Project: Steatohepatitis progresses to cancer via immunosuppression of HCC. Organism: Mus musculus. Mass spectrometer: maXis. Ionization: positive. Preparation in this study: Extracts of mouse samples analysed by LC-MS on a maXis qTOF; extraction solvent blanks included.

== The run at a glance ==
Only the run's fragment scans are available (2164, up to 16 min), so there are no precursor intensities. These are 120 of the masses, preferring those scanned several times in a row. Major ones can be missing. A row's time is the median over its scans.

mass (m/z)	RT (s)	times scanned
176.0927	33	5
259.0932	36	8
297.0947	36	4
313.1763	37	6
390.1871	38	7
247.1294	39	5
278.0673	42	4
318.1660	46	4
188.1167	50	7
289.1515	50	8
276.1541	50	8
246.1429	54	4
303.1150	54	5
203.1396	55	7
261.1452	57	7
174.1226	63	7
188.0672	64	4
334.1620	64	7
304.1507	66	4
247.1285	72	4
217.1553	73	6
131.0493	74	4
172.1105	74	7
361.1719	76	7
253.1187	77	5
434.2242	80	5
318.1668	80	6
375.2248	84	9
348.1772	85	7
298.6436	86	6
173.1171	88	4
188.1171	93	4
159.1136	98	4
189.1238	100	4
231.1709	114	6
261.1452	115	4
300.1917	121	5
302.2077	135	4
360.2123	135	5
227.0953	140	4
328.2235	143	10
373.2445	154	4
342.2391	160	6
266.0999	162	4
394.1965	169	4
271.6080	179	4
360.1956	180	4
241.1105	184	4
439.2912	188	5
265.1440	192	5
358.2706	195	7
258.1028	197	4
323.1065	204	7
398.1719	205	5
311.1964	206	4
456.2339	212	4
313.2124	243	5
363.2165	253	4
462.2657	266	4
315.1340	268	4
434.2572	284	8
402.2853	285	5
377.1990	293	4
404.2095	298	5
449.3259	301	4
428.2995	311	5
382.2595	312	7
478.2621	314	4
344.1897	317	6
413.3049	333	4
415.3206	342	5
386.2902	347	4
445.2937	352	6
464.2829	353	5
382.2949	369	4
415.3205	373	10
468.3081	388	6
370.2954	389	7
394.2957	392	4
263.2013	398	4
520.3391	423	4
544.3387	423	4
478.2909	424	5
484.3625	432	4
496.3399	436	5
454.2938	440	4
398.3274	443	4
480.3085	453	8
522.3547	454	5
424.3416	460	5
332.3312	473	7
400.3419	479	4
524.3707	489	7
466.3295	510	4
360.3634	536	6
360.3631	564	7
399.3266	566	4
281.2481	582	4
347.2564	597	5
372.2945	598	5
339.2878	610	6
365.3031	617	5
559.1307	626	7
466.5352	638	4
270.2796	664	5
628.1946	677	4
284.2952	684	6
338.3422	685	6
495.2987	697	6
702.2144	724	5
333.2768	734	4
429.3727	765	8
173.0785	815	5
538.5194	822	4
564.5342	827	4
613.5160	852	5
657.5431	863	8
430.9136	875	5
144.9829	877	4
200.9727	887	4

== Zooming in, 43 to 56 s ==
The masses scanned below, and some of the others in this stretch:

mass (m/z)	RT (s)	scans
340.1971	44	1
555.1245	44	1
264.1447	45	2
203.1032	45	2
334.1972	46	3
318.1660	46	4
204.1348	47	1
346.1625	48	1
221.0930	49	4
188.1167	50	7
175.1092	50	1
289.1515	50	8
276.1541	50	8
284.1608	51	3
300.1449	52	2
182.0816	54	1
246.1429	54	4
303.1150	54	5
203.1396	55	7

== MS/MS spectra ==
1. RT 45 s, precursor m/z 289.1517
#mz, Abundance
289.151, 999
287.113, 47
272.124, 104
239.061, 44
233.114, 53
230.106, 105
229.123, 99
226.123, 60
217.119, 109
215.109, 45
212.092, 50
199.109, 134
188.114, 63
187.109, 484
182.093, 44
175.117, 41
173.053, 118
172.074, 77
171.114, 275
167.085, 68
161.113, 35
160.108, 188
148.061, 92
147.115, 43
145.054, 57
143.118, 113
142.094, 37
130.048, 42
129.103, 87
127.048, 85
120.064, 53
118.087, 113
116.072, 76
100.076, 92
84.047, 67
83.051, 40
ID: Likely formula C11H20N4O5 ([M+H]+, ion C11H21N4O5+). This scan alone may not settle the call. Estimated probability 0.86.
Peak formulas, by exact mass: 83.051: C5H7O+ | 100.076: C5H10NO+ | 116.072: C5H10NO2+ | 118.087: C5H12NO2+ | 129.103: C6H13N2O+ | 143.118: C7H15N2O+ | 148.061: C5H10NO4+ | 160.108: C6H14N3O2+ | 171.114: C8H15N2O2+ | 182.093: C8H12N3O2+ | 187.109: C8H15N2O3+ | 199.109: C9H15N2O3+ | 212.092: C10H14NO4+ | 217.119: C9H17N2O4+ | 233.114: C9H17N2O5+ | 272.124: C11H18N3O5+ | 289.151: C11H21N4O5+ (precursor)

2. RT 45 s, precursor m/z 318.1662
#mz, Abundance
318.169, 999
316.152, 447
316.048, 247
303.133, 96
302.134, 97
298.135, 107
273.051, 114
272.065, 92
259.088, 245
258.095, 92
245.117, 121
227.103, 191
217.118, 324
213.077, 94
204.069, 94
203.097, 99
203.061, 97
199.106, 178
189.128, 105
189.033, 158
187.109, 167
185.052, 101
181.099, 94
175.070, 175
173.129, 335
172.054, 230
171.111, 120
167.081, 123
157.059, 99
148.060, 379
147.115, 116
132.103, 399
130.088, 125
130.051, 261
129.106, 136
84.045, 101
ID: Tentative composition C13H24N3O6+. This scan alone may not settle the call. Estimated probability 0.60.
Peak formulas, by exact mass: 84.045: C4H6NO+ | 130.051: C5H8NO3+ | 130.088: C6H12NO2+ | 132.103: C6H14NO2+ | 147.115: C6H15N2O2+ | 148.060: C5H10NO4+ | 157.059: C6H9N2O3+ | 167.081: C8H11N2O2+ | 171.111: C8H15N2O2+ | 173.129: C8H17N2O2+ | 175.070: C6H11N2O4+ | 181.099: C9H13N2O2+ | 187.109: C8H15N2O3+ | 199.106: C9H15N2O3+ | 213.077: C10H13O5+ | 217.118: C9H17N2O4+ | 227.103: C10H15N2O4+ | 258.095: C11H16NO6+ | 302.134: C12H20N3O6+ | 318.169: C13H24N3O6+ (precursor)

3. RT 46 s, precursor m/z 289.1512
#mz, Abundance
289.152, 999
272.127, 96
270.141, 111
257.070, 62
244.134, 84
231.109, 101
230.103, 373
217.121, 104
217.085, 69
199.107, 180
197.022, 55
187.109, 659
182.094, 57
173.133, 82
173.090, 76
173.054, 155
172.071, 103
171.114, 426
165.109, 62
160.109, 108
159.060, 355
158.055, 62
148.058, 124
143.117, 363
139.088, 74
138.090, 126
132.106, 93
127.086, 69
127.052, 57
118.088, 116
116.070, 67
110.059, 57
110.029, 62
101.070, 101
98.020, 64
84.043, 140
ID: Likely formula C11H20N4O5 ([M+H]+, ion C11H21N4O5+). This scan alone may not settle the call. Estimated probability 0.89.
Peak formulas, by exact mass: 101.070: C4H9N2O+ | 110.059: C6H8NO+ | 118.088: C5H12NO2+ | 127.086: C6H11N2O+ | 139.088: C7H11N2O+ | 143.117: C7H15N2O+ | 158.055: C5H8N3O3+ | 160.109: C6H14N3O2+ | 171.114: C8H15N2O2+ | 172.071: C6H10N3O3+ | 187.109: C8H15N2O3+ | 199.107: C9H15N2O3+ | 217.121: C9H17N2O4+ | 230.103: C10H16NO5+ | 272.127: C11H18N3O5+ | 289.152: C11H21N4O5+ (precursor)

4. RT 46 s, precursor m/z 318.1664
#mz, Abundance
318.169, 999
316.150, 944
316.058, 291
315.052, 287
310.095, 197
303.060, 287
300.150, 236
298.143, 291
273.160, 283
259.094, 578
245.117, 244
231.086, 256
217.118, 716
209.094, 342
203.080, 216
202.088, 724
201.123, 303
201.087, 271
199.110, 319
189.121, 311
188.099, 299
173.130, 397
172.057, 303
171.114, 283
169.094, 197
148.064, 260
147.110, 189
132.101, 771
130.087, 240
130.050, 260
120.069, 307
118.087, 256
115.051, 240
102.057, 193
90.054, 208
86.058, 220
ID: Tentative composition C13H24N3O6+. This scan alone may not settle the call. Estimated probability 0.53.
Peak formulas, by exact mass: 90.054: C3H8NO2+ | 115.051: C4H7N2O2+ | 118.087: C5H12NO2+ | 130.050: C5H8NO3+ | 130.087: C6H12NO2+ | 132.101: C6H14NO2+ | 171.114: C8H15N2O2+ | 173.130: C8H17N2O2+ | 199.110: C9H15N2O3+ | 201.087: C8H13N2O4+ | 201.123: C9H17N2O3+ | 202.088: C12H12NO2+ | 203.080: C11H11N2O2+ | 209.094: C10H13N2O3+ | 217.118: C9H17N2O4+ | 231.086: C10H15O6+ | 259.094: C10H15N2O6+ | 318.169: C13H24N3O6+ (precursor)

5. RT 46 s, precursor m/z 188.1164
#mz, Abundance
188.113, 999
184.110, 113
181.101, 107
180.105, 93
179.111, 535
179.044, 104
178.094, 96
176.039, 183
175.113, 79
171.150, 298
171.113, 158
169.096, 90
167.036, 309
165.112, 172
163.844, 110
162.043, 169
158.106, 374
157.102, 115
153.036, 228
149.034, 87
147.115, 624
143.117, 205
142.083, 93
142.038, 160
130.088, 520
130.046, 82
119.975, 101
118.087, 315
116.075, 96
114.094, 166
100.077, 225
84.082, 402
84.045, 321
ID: Neutral losses: CH2O to 158.106. Low-mass fragments fit 130.088 C6H12NO2+, 118.087 C5H12NO2+, 84.082 C5H10N+.

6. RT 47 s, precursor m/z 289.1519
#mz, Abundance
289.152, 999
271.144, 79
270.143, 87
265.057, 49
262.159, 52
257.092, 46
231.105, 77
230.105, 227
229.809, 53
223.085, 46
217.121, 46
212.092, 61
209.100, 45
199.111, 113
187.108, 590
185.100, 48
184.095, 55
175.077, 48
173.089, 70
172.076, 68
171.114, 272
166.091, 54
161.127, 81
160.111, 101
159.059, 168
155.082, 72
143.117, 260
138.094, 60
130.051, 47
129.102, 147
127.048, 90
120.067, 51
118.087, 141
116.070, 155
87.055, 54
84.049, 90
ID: Likely formula C11H20N4O5 ([M+H]+, ion C11H21N4O5+). This scan alone may not settle the call. Estimated probability 0.85.
Peak formulas, by exact mass: 87.055: C3H7N2O+ | 116.070: C5H10NO2+ | 118.087: C5H12NO2+ | 120.067: C4H10NO3+ | 129.102: C6H13N2O+ | 130.051: C5H8NO3+ | 143.117: C7H15N2O+ | 155.082: C7H11N2O2+ | 161.127: C7H17N2O2+ | 171.114: C8H15N2O2+ | 187.108: C8H15N2O3+ | 212.092: C10H14NO4+ | 217.121: C9H17N2O4+ | 230.105: C10H16NO5+ | 289.152: C11H21N4O5+ (precursor)

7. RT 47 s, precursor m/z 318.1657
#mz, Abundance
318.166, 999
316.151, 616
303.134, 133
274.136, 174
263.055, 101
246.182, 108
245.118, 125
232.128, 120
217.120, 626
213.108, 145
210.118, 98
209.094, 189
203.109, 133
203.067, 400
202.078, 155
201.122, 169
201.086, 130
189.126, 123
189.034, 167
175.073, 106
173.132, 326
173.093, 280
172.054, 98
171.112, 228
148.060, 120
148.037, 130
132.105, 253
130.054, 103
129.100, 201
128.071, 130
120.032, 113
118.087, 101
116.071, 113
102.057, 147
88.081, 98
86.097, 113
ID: Tentative composition C13H24N3O6+. This scan alone may not settle the call. Estimated probability 0.73.
Peak formulas, by exact mass: 86.097: C5H12N+ | 102.057: C4H8NO2+ | 116.071: C5H10NO2+ | 118.087: C5H12NO2+ | 128.071: C6H10NO2+ | 148.060: C5H10NO4+ | 171.112: C8H15N2O2+ | 173.093: C7H13N2O3+ | 175.073: C6H11N2O4+ | 201.086: C8H13N2O4+ | 201.122: C9H17N2O3+ | 203.067: C7H11N2O5+ | 209.094: C10H13N2O3+ | 213.108: C6H17N2O6+ | 217.120: C9H17N2O4+ | 232.128: C9H18N3O4+ | 246.182: C11H24N3O3+ | 318.166: C13H24N3O6+ (precursor)

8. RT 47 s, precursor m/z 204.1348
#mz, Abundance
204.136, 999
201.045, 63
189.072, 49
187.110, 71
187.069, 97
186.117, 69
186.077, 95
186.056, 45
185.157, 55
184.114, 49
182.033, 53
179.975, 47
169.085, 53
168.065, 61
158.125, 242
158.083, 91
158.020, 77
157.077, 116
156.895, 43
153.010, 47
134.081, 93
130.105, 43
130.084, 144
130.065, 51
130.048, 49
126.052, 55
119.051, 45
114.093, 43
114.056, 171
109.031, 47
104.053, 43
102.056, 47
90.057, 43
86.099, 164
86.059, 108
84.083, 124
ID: Neutral losses: NH3 to 187.110. Low-mass fragments fit 134.081 C5H12NO3+, 114.093 C6H12NO+, 114.056 C5H8NO2+, 102.056 C4H8NO2+, 86.059 C4H8NO+, 84.083 C5H10N+.

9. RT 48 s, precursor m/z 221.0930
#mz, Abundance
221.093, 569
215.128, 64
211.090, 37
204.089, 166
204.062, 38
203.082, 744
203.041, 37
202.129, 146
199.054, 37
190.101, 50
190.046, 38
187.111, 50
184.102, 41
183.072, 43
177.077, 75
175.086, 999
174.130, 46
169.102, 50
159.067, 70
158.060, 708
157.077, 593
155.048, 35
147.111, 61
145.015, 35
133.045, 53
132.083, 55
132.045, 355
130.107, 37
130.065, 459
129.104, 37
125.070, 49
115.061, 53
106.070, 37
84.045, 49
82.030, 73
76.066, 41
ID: Likely formula C11H12N2O3 ([M+H]+, ion C11H13N2O3+). Estimated probability 0.92.
Structure candidates for C11H12N2O3 [M+H]+, most likely first: 0.38 Oxindolylalanine, NC(CC1C(=O)Nc2ccccc21)C(=O)O | 0.06 2-amino-3-(3-hydroxyindol-3-yl)propanoic acid, NC(CC1(O)C=Nc2ccccc21)C(=O)O | 0.04 O=CC1CC2(O)c3ccccc3NC2(O)N1 | 0.52 none of these
Peak formulas, by exact mass: 82.030: C4H4NO+ | 84.045: C4H6NO+ | 125.070: C6H9N2O+ | 130.065: C9H8N+ | 132.045: C8H6NO+ | 157.077: C10H9N2+ | 158.060: C10H8NO+ | 175.086: C10H11N2O+ | 203.082: C11H11N2O2+ | 221.093: C11H13N2O3+ (precursor)

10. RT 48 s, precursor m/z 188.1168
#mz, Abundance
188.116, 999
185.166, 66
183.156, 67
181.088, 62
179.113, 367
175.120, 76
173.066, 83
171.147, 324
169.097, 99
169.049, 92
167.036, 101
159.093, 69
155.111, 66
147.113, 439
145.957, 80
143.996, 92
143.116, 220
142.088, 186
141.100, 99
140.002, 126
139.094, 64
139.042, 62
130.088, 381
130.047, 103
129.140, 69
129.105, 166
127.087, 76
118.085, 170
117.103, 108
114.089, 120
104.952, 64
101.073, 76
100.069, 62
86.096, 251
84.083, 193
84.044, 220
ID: Low-mass fragments fit 130.088 C6H12NO2+, 117.103 C5H13N2O+, 86.096 C5H12N+, 84.083 C5H10N+.

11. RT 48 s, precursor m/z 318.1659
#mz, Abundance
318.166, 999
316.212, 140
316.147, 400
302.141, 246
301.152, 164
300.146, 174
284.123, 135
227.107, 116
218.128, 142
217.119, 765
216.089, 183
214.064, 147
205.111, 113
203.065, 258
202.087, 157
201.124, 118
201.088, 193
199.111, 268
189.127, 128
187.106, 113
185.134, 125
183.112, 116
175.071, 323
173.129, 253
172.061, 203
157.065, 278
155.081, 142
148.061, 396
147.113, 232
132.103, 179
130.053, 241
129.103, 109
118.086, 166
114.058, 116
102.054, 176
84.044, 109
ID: Tentative composition C13H24N3O6+. This scan alone may not settle the call. Estimated probability 0.78.
Peak formulas, by exact mass: 84.044: C4H6NO+ | 102.054: C4H8NO2+ | 118.086: C5H12NO2+ | 129.103: C6H13N2O+ | 132.103: C6H14NO2+ | 147.113: C6H15N2O2+ | 148.061: C5H10NO4+ | 155.081: C7H11N2O2+ | 157.065: C11H9O+ | 172.061: C7H10NO4+ | 173.129: C8H17N2O2+ | 175.071: C6H11N2O4+ | 183.112: C9H15N2O2+ | 201.088: C8H13N2O4+ | 201.124: C9H17N2O3+ | 202.087: C12H12NO2+ | 203.065: C7H11N2O5+ | 216.089: C9H14NO5+ | 217.119: C9H17N2O4+ | 218.128: C12H16N3O+ | 284.123: C12H18N3O5+ | 318.166: C13H24N3O6+ (precursor)

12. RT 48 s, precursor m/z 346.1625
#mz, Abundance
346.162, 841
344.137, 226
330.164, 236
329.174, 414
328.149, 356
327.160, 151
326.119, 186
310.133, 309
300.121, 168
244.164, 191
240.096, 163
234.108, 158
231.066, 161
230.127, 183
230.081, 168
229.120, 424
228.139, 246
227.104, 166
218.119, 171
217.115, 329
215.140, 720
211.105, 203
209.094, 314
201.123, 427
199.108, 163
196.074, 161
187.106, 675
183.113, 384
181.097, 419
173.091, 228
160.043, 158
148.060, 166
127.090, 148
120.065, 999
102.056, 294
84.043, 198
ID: Neutral losses: C2H6O to 300.121. Low-mass fragments fit 120.065 C4H10NO3+, 102.056 C4H8NO2+.

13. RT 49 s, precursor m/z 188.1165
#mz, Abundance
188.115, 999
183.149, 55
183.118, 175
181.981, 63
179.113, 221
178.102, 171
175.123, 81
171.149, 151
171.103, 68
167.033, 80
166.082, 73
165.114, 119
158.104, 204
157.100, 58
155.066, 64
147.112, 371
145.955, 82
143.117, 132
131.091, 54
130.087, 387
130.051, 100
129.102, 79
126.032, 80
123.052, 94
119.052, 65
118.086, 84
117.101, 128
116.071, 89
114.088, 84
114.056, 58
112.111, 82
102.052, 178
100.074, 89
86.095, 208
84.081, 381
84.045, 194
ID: Low-mass fragments fit 147.112 C6H15N2O2+, 118.086 C5H12NO2+, 117.101 C5H13N2O+, 116.071 C5H10NO2+, 114.056 C5H8NO2+, 112.111 C7H14N+, 86.095 C5H12N+, 84.081 C5H10N+.

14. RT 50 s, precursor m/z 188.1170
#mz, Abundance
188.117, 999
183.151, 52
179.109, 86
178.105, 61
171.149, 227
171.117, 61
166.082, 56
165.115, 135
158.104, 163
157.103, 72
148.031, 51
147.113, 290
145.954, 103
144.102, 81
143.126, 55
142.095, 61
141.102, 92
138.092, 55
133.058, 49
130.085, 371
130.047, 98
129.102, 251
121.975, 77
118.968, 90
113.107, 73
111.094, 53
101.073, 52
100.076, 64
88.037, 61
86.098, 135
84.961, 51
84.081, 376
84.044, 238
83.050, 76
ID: Low-mass fragments fit 113.107 C6H13N2+, 101.073 C4H9N2O+, 86.098 C5H12N+, 84.081 C5H10N+.

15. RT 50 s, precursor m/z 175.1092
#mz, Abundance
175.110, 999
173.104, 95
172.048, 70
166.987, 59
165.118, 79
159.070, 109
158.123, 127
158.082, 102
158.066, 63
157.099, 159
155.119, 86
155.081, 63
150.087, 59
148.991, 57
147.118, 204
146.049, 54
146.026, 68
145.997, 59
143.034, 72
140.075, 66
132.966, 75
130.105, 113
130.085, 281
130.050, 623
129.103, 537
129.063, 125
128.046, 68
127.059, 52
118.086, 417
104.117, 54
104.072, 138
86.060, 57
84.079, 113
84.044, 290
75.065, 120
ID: Likely formula C7H14N2O3 ([M+H]+, ion C7H15N2O3+). Estimated probability 0.87.
Structure candidates for C7H14N2O3 [M+H]+, most likely first: 0.07 Theanine, CCNC(=O)CCC(N)C(=O)O | 0.05 Gly-Val, CC(C)C(NC(=O)CN)C(=O)O | 0.88 none of these
Peak formulas, by exact mass: 84.044: C4H6NO+ | 84.079: C5H10N+ | 86.060: C4H8NO+ | 104.072: C4H10NO2+ | 118.086: C5H12NO2+ | 129.103: C6H13N2O+ | 130.050: C5H8NO3+ | 130.085: C6H12NO2+ | 158.082: C7H12NO3+

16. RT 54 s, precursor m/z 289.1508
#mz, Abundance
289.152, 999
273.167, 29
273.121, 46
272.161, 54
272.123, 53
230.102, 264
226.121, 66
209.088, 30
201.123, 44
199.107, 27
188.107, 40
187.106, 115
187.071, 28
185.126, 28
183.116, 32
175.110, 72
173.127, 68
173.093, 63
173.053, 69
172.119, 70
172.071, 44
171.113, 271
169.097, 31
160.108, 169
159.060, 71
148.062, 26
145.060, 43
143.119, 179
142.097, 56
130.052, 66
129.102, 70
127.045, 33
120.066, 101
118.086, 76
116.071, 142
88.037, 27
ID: Likely formula C11H20N4O5 ([M+H]+, ion C11H21N4O5+). Estimated probability 0.94.
Structure candidates for C11H20N4O5 [M+H]+, most likely first: 0.10 N=C(N)NCCCCC(=O)NC(CCC(=O)O)C(=O)O (in silico) | 0.90 none of these
Peak formulas, by exact mass: 116.071: C5H10NO2+ | 118.086: C5H12NO2+ | 120.066: C4H10NO3+ | 129.102: C6H13N2O+ | 142.097: C6H12N3O+ | 143.119: C7H15N2O+ | 145.060: C5H9N2O3+ | 148.062: C5H10NO4+ | 160.108: C6H14N3O2+ | 169.097: C8H13N2O2+ | 171.113: C8H15N2O2+ | 172.071: C6H10N3O3+ | 173.093: C7H13N2O3+ | 187.071: C7H11N2O4+ | 187.106: C8H15N2O3+ | 199.107: C9H15N2O3+ | 201.123: C9H17N2O3+ | 209.088: C5H13N4O5+ | 226.121: C10H16N3O3+ | 230.102: C10H16NO5+ | 272.123: C11H18N3O5+ | 273.121: C10H17N4O5+ | 289.152: C11H21N4O5+ (precursor)

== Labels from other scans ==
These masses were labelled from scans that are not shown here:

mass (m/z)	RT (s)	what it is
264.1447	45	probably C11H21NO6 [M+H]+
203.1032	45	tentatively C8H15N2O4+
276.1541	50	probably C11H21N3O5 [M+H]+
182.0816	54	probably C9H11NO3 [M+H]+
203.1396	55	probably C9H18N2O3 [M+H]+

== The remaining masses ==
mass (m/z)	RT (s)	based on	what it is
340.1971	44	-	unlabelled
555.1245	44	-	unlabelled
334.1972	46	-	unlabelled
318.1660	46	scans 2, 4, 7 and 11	tentatively C13H24N3O6+
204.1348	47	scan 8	unlabelled
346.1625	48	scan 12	unlabelled
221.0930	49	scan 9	probably C11H12N2O3 [M+H]+
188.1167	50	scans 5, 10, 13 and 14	unlabelled
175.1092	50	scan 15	probably C7H14N2O3 [M+H]+
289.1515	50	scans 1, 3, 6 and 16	probably C11H20N4O5 [M+H]+
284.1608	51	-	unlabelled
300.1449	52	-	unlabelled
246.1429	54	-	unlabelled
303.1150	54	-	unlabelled